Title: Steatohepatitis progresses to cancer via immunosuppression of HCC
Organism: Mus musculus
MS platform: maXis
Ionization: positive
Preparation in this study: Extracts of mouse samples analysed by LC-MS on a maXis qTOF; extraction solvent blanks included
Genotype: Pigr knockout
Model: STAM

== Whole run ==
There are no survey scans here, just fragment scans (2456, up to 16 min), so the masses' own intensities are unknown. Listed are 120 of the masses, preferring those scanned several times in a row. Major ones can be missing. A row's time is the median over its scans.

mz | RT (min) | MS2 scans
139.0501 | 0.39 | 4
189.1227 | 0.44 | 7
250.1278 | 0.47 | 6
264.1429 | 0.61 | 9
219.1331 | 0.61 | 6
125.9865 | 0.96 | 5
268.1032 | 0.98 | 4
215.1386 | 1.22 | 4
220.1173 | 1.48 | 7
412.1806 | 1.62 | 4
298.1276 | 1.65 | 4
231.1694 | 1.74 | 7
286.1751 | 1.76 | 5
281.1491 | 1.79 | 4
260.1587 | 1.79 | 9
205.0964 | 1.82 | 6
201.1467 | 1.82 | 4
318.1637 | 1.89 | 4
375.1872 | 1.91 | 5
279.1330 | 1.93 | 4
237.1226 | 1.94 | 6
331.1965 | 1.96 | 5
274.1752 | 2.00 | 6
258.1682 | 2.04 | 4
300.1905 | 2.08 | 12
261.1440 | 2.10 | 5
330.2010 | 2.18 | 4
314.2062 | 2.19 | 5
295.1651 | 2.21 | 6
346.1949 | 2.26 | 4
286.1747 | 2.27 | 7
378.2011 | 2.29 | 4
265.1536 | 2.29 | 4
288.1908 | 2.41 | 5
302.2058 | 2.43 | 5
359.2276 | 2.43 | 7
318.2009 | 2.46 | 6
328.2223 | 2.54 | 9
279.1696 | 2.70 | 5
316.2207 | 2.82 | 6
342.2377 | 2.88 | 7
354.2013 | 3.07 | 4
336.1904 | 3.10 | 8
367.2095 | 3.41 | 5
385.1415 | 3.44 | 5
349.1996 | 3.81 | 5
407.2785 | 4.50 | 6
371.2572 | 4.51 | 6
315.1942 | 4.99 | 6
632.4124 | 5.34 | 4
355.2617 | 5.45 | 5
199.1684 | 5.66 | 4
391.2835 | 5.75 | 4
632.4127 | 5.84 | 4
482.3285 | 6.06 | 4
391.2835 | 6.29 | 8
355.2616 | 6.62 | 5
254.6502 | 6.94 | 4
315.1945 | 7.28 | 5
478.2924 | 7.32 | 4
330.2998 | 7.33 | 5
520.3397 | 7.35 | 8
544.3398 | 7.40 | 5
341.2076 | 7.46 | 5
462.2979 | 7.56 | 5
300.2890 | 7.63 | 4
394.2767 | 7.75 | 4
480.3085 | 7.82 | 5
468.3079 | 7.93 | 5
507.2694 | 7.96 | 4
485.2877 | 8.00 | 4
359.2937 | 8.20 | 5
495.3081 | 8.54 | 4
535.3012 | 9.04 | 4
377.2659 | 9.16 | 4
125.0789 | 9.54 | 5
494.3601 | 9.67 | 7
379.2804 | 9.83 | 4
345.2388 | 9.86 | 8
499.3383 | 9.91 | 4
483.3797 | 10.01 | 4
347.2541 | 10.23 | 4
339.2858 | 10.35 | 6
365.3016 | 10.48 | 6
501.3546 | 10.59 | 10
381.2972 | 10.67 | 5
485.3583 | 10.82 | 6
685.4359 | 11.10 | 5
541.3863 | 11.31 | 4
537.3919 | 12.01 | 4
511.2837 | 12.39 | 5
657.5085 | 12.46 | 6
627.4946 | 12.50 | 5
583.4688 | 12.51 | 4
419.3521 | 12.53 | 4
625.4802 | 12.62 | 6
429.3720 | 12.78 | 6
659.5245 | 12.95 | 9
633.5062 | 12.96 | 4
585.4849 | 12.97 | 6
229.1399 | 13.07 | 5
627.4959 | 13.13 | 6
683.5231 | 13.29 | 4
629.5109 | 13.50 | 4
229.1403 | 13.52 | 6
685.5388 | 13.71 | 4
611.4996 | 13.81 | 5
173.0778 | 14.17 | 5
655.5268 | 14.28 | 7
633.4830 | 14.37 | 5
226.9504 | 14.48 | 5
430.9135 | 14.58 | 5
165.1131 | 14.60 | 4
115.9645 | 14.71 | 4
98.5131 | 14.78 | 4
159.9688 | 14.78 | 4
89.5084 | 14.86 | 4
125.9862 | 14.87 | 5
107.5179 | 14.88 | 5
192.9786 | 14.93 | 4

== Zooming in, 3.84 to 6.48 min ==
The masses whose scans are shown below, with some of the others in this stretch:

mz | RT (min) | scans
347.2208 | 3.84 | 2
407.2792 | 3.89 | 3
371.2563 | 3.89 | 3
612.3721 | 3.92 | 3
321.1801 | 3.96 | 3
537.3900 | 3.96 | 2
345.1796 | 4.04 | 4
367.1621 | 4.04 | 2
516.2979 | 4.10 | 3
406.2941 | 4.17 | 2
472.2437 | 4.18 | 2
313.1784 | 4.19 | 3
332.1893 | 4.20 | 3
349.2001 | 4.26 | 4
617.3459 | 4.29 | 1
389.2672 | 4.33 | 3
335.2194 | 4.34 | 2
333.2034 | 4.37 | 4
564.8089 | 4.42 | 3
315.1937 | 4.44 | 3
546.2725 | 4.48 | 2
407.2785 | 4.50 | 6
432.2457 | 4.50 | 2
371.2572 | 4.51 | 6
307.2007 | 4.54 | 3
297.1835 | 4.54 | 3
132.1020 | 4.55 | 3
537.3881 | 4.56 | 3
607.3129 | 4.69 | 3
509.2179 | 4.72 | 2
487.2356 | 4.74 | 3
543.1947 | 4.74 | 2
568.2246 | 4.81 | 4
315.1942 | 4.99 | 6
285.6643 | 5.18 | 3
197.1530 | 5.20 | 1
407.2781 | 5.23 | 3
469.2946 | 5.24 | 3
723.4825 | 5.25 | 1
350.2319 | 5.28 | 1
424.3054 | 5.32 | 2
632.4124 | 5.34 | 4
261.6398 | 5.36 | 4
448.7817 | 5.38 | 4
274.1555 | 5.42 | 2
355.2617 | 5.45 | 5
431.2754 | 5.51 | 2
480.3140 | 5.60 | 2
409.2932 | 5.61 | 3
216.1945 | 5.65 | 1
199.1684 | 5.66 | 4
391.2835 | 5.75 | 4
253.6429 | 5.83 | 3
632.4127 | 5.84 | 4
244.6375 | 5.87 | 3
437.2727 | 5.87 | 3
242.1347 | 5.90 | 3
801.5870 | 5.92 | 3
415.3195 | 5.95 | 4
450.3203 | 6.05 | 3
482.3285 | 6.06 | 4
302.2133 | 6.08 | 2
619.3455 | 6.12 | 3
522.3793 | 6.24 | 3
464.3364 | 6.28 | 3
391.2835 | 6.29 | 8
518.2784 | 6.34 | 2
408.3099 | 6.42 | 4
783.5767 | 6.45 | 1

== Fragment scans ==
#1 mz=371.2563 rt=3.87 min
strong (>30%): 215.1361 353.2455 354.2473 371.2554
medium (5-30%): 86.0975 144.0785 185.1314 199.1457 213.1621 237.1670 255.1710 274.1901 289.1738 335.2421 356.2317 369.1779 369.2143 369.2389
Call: Neutral losses: H2O to 353.2455. Fragments with one fitting formula: 86.0975 C5H12N+. Formula: undetermined. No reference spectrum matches.

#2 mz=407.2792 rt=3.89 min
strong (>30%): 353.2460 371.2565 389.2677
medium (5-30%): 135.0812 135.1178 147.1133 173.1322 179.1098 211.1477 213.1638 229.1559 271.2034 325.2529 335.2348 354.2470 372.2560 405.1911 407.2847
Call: Ion C24H39O5+, likely [M+H]+ of C24H38O5; structure open.
Assigned peaks:
135.0812 C9H11O+
173.1322 C13H17+
211.1477 C16H19+
213.1638 C16H21+
271.2034 C19H27O+
325.2529 C23H33O+
335.2348 C24H31O+
353.2460 C24H33O2+ (loss of 3 H2O)
371.2565 C24H35O3+ (loss of 2 H2O)
389.2677 C24H37O4+ (loss of H2O)

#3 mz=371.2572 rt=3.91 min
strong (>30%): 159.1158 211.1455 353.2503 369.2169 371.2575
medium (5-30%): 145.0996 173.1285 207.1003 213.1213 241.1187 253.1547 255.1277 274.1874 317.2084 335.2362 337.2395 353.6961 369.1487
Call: Best ion formula, uncertain: C24H35O3+. Some main peaks are unassigned, so the spectrum may be mixed.

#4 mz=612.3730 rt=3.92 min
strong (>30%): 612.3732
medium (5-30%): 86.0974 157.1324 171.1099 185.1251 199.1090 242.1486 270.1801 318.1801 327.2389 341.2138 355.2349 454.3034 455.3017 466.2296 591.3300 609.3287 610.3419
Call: Fragments with one fitting formula: 86.0974 C5H12N+. Formula: undetermined. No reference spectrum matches.

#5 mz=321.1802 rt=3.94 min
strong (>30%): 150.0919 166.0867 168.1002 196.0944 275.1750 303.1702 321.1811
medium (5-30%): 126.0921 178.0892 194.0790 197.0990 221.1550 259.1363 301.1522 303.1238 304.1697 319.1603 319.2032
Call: Ion C17H25N2O4+, likely [M+H]+ of C17H24N2O4; structure open.

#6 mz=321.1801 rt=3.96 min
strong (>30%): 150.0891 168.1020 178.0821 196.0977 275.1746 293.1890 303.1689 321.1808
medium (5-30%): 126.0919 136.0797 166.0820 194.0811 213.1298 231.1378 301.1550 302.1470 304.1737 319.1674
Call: Ion C17H25N2O4+, likely [M+H]+ of C17H24N2O4; structure open.
Assigned peaks:
126.0919 C7H12NO+
168.1020 C9H14NO2+
194.0811 C10H12NO3+
196.0977 C10H14NO3+
231.1378 C15H19O2+ (loss of C2H6N2O2)
275.1746 C16H23N2O2+ (loss of CH2O2)
303.1689 C17H23N2O3+ (loss of H2O)
321.1808 C17H25N2O4+ (precursor)

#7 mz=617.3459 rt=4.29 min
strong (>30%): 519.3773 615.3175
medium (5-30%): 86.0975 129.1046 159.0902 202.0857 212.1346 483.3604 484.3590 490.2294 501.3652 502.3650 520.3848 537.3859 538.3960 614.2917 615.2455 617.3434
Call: Ion C30H53N2O9S+, likely [M+H]+ of C30H52N2O9S; structure open. Likely class: Steroids and steroid derivatives. A better scan would help confirm this.
Assigned peaks:
86.0975 C5H12N+
159.0902 C10H11N2+
202.0857 C12H12NO2+
484.3590 C27H50NO6+
519.3773 C30H51N2O5+ (loss of H2O4S)
537.3859 C30H53N2O6+ (loss of SO3)
617.3434 C30H53N2O9S+ (precursor)

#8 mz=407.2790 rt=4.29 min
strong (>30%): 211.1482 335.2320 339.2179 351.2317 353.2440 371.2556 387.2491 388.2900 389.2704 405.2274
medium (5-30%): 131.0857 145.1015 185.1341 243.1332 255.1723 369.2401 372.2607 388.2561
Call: Ion formula C24H39O5+; adduct and structure open.

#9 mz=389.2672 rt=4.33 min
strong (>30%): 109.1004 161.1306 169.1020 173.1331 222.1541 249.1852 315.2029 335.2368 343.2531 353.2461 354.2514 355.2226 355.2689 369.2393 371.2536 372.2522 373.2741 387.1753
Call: Neutral losses: 2 H2O to 353.2461, 3 H2O to 335.2368. Fragments with one fitting formula: 173.1331 C13H17+. Formula: undetermined. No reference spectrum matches.

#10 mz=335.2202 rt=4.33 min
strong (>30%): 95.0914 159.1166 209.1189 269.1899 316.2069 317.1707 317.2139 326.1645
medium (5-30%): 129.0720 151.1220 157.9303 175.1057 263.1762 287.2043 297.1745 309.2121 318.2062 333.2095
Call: Best ion formula, uncertain: C20H31O4+. Some main peaks are unassigned, so the spectrum may be mixed.

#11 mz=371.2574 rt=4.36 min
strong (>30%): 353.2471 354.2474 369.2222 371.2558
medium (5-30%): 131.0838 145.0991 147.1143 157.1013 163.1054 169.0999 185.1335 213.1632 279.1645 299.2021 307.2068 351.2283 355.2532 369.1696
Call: Ion formula C24H35O3+; adduct and structure open. Possibly formed in the source.

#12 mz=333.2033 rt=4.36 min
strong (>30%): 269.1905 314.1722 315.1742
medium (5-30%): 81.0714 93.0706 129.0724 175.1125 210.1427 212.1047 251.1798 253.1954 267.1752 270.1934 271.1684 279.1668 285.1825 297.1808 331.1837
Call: Ion formula C20H29O4+; adduct and structure open. A better scan would help confirm this.

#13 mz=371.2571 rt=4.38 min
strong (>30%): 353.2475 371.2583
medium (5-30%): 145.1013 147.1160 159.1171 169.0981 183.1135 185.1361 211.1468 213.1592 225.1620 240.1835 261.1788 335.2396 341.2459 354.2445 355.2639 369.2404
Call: Ion formula C24H35O3+; adduct and structure open. Possibly formed in the source.
Assigned peaks:
145.1013 C11H13+
147.1160 C11H15+
159.1171 C12H15+
211.1468 C16H19+
225.1620 C17H21+
341.2459 C23H33O2+ (loss of CH2O)
353.2475 C24H33O2+ (loss of H2O)
371.2583 C24H35O3+ (precursor)

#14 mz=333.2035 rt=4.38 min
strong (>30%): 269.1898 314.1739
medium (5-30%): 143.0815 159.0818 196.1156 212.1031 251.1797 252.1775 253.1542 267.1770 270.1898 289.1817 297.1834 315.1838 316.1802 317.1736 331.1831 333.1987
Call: Ion formula C20H29O4+; adduct and structure open. A better scan would help confirm this.

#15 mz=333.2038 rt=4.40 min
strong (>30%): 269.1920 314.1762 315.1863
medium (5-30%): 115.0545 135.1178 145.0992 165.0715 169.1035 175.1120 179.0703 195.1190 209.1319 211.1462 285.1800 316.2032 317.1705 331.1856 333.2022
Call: Ion formula C20H29O4+; adduct and structure open. A better scan would help confirm this. Some main peaks are unassigned, so the spectrum may be mixed.

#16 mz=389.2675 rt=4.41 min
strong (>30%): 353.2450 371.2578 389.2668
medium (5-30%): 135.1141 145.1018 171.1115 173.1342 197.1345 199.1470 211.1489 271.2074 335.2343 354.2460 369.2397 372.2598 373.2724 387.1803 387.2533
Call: Ion formula C24H37O4+; adduct and structure open. Likely class: Steroids and steroid derivatives.
Candidates, with the chance of each:
3beta-Hydroxy-11-oxo-5beta-chol-8-en-24-oic Acid, CC(CCC(=O)O)C1CCC2C3=C(C(=O)CC21C)C1(C)CCC(O)CC1CC3 as [M+H]+ 4%
3,12-Diketocholanic acid, CC(CCC(=O)O)C1CCC2C3CCC4CC(=O)CCC4(C)C3CC(=O)C12C as [M+H]+ 4%
3beta,7alpha,12alpha-Trihydroxychol-5-en-24-oic Acid, CC(CCC(=O)O)C1CCC2C3C(O)C=C4CC(O)CCC4(C)C3CC(O)C12C as [M+H-H2O]+ 3%
other 89%
Assigned peaks:
145.1018 C11H13+
199.1470 C15H19+
211.1489 C16H19+
335.2343 C24H31O+ (loss of 3 H2O)
353.2450 C24H33O2+ (loss of 2 H2O)
371.2578 C24H35O3+ (loss of H2O)
389.2668 C24H37O4+ (precursor)

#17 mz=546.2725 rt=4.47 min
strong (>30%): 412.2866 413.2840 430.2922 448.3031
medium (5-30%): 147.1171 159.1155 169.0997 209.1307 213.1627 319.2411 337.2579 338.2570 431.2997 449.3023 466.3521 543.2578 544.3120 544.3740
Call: Ion C26H44NO9S+, likely [M+H]+ of C26H43NO9S; structure open. Likely class: Steroids and steroid derivatives.
Candidates for C26H43NO9S [M+H]+, with the chance of each:
CC(CCC(=O)NCC(=O)O)C1CCC2C3C(O)CC4CC(OS(=O)(=O)O)CCC4(C)C3CC(O)C12C 20%
CC(CCC(=O)NCC(=O)O)C1CCC2C3C(OS(=O)(=O)O)CC4CC(O)CCC4(C)C3CC(O)C12C 18%
Cholane glycine derivative, CC(CCC(=O)NCC(=O)O)C1CCC2C3C(O)CC4CC(O)CCC4(C)C3CC(OS(=O)(=O)O)C12C 4%
other 58%
Assigned peaks:
147.1171 C11H15+
159.1155 C12H15+
169.0997 C13H13+
209.1307 C16H17+
213.1627 C16H21+
319.2411 C24H31+
337.2579 C17H37O6+
431.2997 C23H43O7+
448.3031 C26H42NO5+ (loss of H2O4S)

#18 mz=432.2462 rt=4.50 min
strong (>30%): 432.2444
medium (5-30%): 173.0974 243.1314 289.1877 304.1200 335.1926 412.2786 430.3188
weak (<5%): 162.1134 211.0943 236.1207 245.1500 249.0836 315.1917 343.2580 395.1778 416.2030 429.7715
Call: Ion C21H35N3NaO5+, likely [M+Na]+ of C21H35N3O5; structure open. Another ion of the same compound would help confirm this.
Assigned peaks:
249.0836 C10H14N2NaO4+
289.1877 C15H26N2NaO2+
335.1926 C16H28N2NaO4+ (loss of C5H7NO)
432.2444 C21H35N3NaO5+ (precursor)

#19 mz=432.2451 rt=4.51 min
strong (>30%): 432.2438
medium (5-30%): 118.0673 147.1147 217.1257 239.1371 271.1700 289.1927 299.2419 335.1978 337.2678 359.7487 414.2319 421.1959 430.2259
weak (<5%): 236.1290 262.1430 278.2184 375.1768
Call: Best ion formula, uncertain: C21H35N3NaO5+. Another ion of the same compound would help confirm this.

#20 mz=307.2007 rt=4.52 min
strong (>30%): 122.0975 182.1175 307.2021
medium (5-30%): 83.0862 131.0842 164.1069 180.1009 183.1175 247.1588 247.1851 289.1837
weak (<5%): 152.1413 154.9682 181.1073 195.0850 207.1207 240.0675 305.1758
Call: Ion C17H27N2O3+, likely [M+H]+ of C17H26N2O3; structure open. A better scan would help confirm this.
Assigned peaks:
83.0862 C6H11+
131.0842 C10H11+
164.1069 C10H14NO+
180.1009 C10H14NO2+
182.1175 C10H16NO2+
183.1175 C14H15+
307.2021 C17H27N2O3+ (precursor)

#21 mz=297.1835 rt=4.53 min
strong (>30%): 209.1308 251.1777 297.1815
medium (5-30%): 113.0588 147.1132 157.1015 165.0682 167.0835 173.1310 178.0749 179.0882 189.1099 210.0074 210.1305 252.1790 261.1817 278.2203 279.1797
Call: Best ion formula, uncertain: C20H25O2+.
Candidates for C20H24O2 [M+H]+, with the chance of each:
3-[3,5-di(propan-2-yl)phenyl]-4-methylbenzoic acid, Cc1ccc(C(=O)O)cc1-c1cc(C(C)C)cc(C(C)C)c1 7%
CC(C)c1ccc2c(c1)CCC1C3=C(CCC21C)C(=O)OC3 3%
other 90%
Assigned peaks:
113.0588 C6H9O2+
157.1015 C12H13+
165.0682 C13H9+
173.1310 C13H17+
209.1308 C16H17+ (loss of C4H8O2)
251.1777 C19H23+ (loss of CH2O2)
297.1815 C20H25O2+ (precursor)

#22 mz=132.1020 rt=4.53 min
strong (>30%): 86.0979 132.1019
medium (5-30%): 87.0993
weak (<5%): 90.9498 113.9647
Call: Ion formula C6H14NO2+; adduct and structure open. A better scan would help confirm this.

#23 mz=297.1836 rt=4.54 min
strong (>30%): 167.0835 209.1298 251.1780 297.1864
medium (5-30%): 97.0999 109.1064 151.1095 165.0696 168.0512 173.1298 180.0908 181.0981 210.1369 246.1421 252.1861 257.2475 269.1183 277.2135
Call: Best ion formula, uncertain: C20H25O2+. Some main peaks are unassigned, so the spectrum may be mixed.

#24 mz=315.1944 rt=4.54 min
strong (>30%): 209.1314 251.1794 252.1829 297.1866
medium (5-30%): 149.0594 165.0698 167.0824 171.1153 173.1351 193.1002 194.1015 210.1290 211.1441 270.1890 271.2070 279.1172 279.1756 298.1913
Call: Ion C20H27O3+, likely [M+H]+ of C20H26O3; structure open.

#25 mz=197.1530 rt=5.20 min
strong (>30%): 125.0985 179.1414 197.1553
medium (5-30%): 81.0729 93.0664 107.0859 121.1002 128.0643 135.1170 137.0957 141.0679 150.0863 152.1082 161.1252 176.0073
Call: Neutral losses: H2O to 179.1414. Fragments with one fitting formula: 135.1170 C10H15+, 107.0859 C8H11+. Formula: undetermined. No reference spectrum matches.

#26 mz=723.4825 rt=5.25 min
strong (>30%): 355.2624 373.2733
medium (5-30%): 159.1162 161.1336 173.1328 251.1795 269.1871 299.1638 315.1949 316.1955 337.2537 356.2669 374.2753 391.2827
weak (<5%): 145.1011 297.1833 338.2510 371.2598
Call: Fragments with one fitting formula: 173.1328 C13H17+, 159.1162 C12H15+. Formula: undetermined. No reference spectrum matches.

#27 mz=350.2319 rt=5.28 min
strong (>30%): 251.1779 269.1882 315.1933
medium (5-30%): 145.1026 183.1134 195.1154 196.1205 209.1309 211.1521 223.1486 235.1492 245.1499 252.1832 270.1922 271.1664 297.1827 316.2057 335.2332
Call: Best ion formula, uncertain: C20H32NO4+. A better scan would help confirm this.
Assigned peaks:
223.1486 C17H19+
235.1492 C18H19+
251.1779 C19H23+
269.1882 C19H25O+
271.1664 C18H23O2+
297.1827 C20H25O2+ (loss of 2 H2O + NH3)
315.1933 C20H27O3+ (loss of H2O + NH3)

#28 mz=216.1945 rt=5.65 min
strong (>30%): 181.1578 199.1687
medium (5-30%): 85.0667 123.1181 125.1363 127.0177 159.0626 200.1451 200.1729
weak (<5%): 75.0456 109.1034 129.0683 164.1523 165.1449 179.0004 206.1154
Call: Ion formula C12H26NO2+; adduct and structure open.
Assigned peaks:
181.1578 C12H21O+ (loss of H2O + NH3)
199.1687 C12H23O2+ (loss of NH3)

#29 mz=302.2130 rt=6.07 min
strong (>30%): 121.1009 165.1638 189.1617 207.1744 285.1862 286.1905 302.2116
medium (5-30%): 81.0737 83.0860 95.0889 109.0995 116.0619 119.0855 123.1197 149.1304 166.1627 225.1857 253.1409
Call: Ion formula C16H32NO2S+; adduct and structure open.
Assigned peaks:
83.0860 C6H11+
119.0855 C9H11+
121.1009 C9H13+
165.1638 C12H21+
189.1617 C14H21+
207.1744 C14H23O+
225.1857 C14H25O2+ (loss of C2H7NS)
285.1862 C16H29O2S+ (loss of NH3)
302.2116 C16H32NO2S+ (precursor)

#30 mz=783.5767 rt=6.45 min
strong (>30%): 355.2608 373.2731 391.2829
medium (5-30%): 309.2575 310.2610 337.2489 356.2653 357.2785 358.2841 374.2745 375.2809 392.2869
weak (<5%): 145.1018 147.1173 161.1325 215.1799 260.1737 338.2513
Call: Best ion formula, uncertain: C48H79O8+. This spectrum alone may not be enough to confirm it.
Candidates for C48H78O8 [M+H]+, with the chance of each:
CC(CCC(=O)O)C1CCC2C3C(O)CC4CC(OC(=O)CCC(C)C5CCC6C7C(O)CC8CC(O)CCC8(C)C7CC(O)C56C)CCC4(C)C3CCC12C 17%
CC(CCC(=O)OC1CCC2(C)C(C1)CC(O)C1C2CC(O)C2(C)C(C(C)CCC(=O)O)CCC12)C1CCC2C3CCC4CC(O)CCC4(C)C3CC(O)C12C 4%
CC(CCC(=O)OC1CCC2(C)C(C1)CC(O)C1C2CC(O)C2(C)C(C(C)CCC(=O)O)CCC12)C1CCC2C3C(O)CC4CC(O)CCC4(C)C3CCC12C 3%
other 76%
Assigned peaks:
145.1018 C11H13+
215.1799 C16H23+
309.2575 C23H33+
337.2489 C24H33O+
355.2608 C24H35O2+
357.2785 C24H37O2+
373.2731 C24H37O3+
391.2829 C24H39O4+

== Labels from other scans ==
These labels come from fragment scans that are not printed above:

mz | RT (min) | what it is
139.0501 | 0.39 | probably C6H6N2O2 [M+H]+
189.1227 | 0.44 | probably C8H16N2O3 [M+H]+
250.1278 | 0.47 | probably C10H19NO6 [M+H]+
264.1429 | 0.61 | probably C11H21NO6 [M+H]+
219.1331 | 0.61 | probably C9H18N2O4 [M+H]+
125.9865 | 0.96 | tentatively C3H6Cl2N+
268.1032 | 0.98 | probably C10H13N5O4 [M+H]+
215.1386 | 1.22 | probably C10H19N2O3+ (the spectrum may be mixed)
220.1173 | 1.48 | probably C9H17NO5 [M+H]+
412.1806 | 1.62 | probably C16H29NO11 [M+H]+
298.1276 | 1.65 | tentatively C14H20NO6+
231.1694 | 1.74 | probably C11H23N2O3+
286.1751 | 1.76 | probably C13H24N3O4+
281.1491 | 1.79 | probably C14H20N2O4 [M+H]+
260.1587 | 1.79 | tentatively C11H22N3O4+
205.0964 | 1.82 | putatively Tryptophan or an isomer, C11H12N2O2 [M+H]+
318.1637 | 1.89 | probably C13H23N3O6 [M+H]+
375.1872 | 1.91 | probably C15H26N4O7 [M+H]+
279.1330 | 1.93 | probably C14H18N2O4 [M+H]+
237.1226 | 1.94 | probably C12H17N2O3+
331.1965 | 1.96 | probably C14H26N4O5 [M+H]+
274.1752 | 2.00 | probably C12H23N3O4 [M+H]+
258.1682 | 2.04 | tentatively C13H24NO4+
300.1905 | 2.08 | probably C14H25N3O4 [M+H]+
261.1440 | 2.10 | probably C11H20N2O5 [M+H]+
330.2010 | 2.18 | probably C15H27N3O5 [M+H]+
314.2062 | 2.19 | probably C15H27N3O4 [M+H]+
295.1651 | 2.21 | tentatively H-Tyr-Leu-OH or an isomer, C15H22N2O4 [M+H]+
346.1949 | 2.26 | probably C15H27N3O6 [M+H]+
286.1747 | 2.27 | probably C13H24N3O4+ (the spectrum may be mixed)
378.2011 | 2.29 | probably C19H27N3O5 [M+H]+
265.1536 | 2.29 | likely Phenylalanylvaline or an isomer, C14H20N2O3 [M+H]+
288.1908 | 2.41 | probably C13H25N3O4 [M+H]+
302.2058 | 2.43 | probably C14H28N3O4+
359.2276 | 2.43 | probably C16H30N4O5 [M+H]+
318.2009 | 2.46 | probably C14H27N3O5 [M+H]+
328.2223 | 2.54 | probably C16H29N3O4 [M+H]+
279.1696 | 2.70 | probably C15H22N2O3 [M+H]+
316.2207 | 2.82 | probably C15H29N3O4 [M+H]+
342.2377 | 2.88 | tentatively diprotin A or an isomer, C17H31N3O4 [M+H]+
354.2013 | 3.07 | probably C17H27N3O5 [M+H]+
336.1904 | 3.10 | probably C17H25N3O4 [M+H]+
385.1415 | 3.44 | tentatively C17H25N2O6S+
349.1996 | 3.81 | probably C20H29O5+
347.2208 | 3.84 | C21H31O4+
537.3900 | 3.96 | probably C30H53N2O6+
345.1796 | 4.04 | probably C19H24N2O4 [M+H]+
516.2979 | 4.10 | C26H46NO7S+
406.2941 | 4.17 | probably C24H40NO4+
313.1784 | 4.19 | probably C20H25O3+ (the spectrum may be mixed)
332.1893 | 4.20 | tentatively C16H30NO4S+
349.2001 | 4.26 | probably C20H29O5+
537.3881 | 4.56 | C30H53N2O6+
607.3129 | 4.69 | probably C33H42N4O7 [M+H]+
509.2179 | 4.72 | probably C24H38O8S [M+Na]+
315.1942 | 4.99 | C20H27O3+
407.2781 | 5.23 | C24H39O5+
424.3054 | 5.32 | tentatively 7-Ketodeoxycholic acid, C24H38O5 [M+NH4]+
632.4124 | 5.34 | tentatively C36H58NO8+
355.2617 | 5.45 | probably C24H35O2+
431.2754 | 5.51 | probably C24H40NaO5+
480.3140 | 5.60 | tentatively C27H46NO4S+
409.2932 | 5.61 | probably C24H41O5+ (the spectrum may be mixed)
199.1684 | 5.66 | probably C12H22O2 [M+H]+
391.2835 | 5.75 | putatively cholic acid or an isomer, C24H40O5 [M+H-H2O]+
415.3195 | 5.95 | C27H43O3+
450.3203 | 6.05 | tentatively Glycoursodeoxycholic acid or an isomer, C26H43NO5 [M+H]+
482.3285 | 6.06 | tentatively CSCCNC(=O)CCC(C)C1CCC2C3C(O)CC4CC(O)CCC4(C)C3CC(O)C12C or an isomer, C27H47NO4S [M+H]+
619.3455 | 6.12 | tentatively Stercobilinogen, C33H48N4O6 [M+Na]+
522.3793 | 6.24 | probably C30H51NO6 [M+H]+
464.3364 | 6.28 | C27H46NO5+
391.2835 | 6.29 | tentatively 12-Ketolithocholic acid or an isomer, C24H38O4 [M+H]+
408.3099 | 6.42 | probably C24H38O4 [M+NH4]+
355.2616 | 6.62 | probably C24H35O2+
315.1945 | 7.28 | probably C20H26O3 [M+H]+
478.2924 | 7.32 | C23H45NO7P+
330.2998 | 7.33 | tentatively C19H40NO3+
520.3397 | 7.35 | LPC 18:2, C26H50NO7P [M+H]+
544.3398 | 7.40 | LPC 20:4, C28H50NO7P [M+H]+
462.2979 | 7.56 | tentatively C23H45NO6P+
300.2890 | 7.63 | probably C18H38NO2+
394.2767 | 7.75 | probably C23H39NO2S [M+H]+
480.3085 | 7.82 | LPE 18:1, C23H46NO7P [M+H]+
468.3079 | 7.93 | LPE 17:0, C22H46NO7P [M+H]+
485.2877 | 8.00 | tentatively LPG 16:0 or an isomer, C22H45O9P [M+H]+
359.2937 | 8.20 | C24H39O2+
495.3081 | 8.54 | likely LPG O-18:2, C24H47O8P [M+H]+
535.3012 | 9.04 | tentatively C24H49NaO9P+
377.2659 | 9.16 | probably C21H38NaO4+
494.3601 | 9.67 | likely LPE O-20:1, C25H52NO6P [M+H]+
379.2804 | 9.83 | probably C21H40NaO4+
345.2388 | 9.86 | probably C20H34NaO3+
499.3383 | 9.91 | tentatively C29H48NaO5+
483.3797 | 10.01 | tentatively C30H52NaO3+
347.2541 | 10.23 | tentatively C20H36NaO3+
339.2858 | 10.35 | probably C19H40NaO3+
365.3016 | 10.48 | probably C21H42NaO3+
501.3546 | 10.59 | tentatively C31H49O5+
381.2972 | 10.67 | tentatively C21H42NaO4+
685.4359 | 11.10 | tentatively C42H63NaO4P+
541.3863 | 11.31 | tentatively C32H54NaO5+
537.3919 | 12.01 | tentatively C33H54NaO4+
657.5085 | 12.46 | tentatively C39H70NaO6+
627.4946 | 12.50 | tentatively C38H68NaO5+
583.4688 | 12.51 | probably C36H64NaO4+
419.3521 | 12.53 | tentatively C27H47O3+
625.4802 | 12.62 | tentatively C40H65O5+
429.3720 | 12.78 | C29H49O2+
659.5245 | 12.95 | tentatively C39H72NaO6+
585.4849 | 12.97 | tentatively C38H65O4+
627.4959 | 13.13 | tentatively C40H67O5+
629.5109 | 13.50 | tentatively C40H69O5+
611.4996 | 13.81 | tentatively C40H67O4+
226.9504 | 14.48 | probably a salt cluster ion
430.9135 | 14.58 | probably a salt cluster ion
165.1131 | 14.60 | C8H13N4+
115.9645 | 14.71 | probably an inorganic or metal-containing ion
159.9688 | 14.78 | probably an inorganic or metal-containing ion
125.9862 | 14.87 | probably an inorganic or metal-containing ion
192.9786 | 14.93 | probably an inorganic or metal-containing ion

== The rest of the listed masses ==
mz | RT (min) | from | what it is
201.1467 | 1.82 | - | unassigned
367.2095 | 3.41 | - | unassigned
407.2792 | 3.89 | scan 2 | probably C24H38O5 [M+H]+
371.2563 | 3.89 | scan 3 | tentatively C24H35O3+ (the spectrum may be mixed)
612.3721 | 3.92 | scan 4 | unassigned
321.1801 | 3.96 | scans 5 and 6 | probably C17H24N2O4 [M+H]+
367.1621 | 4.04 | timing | probably [M+Na]+ of the molecule that gives 345.1796 (C19H24N2O4)
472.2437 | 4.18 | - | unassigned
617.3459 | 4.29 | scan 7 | probably C30H52N2O9S [M+H]+
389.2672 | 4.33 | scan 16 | C24H37O4+
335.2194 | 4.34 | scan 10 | tentatively C20H31O4+ (the spectrum may be mixed)
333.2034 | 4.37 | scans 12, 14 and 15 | probably C20H29O4+
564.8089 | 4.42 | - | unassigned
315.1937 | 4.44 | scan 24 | probably C20H26O3 [M+H]+
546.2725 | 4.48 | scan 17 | probably C26H43NO9S [M+H]+
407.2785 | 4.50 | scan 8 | probably C24H39O5+
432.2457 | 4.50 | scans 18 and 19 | probably C21H35N3O5 [M+Na]+
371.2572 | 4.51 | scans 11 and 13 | probably C24H35O3+
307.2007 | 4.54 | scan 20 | probably C17H26N2O3 [M+H]+
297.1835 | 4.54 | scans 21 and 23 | tentatively C20H25O2+
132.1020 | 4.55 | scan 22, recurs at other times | probably C6H14NO2+ (perhaps background, or a peak's tail)
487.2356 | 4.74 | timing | probably [M+H]+ of the molecule that gives 509.2179 (C24H38O8S)
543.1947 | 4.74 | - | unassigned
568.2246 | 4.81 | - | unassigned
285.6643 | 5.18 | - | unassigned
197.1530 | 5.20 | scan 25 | unassigned
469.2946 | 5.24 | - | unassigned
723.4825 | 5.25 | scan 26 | unassigned
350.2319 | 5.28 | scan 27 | tentatively C20H32NO4+
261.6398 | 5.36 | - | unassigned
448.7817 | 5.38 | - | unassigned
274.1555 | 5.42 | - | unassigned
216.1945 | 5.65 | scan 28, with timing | probably [M+NH4]+ of the molecule that gives 199.1684 (C12H22O2)
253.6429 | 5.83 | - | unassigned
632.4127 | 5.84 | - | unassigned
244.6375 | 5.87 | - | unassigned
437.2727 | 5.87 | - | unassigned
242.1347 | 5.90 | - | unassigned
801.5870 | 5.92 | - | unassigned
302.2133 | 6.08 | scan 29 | C16H32NO2S+
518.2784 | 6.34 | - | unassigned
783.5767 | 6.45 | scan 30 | tentatively C48H79O8+
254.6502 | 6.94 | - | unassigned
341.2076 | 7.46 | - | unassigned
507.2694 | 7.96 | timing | probably [M+Na]+ of the molecule that gives 485.2877 (tentatively LPG 16:0 or an isomer)
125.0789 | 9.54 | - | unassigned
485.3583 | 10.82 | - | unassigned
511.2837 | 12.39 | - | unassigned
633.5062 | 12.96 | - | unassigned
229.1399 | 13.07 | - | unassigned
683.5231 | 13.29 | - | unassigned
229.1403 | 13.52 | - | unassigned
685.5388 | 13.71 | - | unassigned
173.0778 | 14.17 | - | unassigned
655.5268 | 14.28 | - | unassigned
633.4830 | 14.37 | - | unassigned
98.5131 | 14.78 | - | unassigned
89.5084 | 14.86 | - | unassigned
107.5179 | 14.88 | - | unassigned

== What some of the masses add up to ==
- At 4.04 min, 2 masses probably come from one molecule, C19H24N2O4: 345.1796 [M+H]+ and 367.1621 [M+Na]+.
- At 4.72 min, 2 masses probably come from one molecule, C24H38O8S: 509.2179 [M+Na]+ and 487.2356 [M+H]+.
- At 5.66 min, 2 masses probably come from one molecule, C12H22O2: 199.1684 [M+H]+ and 216.1945 [M+NH4]+.
- At 8.00 min, 2 masses probably come from one molecule, tentatively LPG 16:0 or an isomer (C22H45O9P): 485.2877 [M+H]+ and 507.2694 [M+Na]+.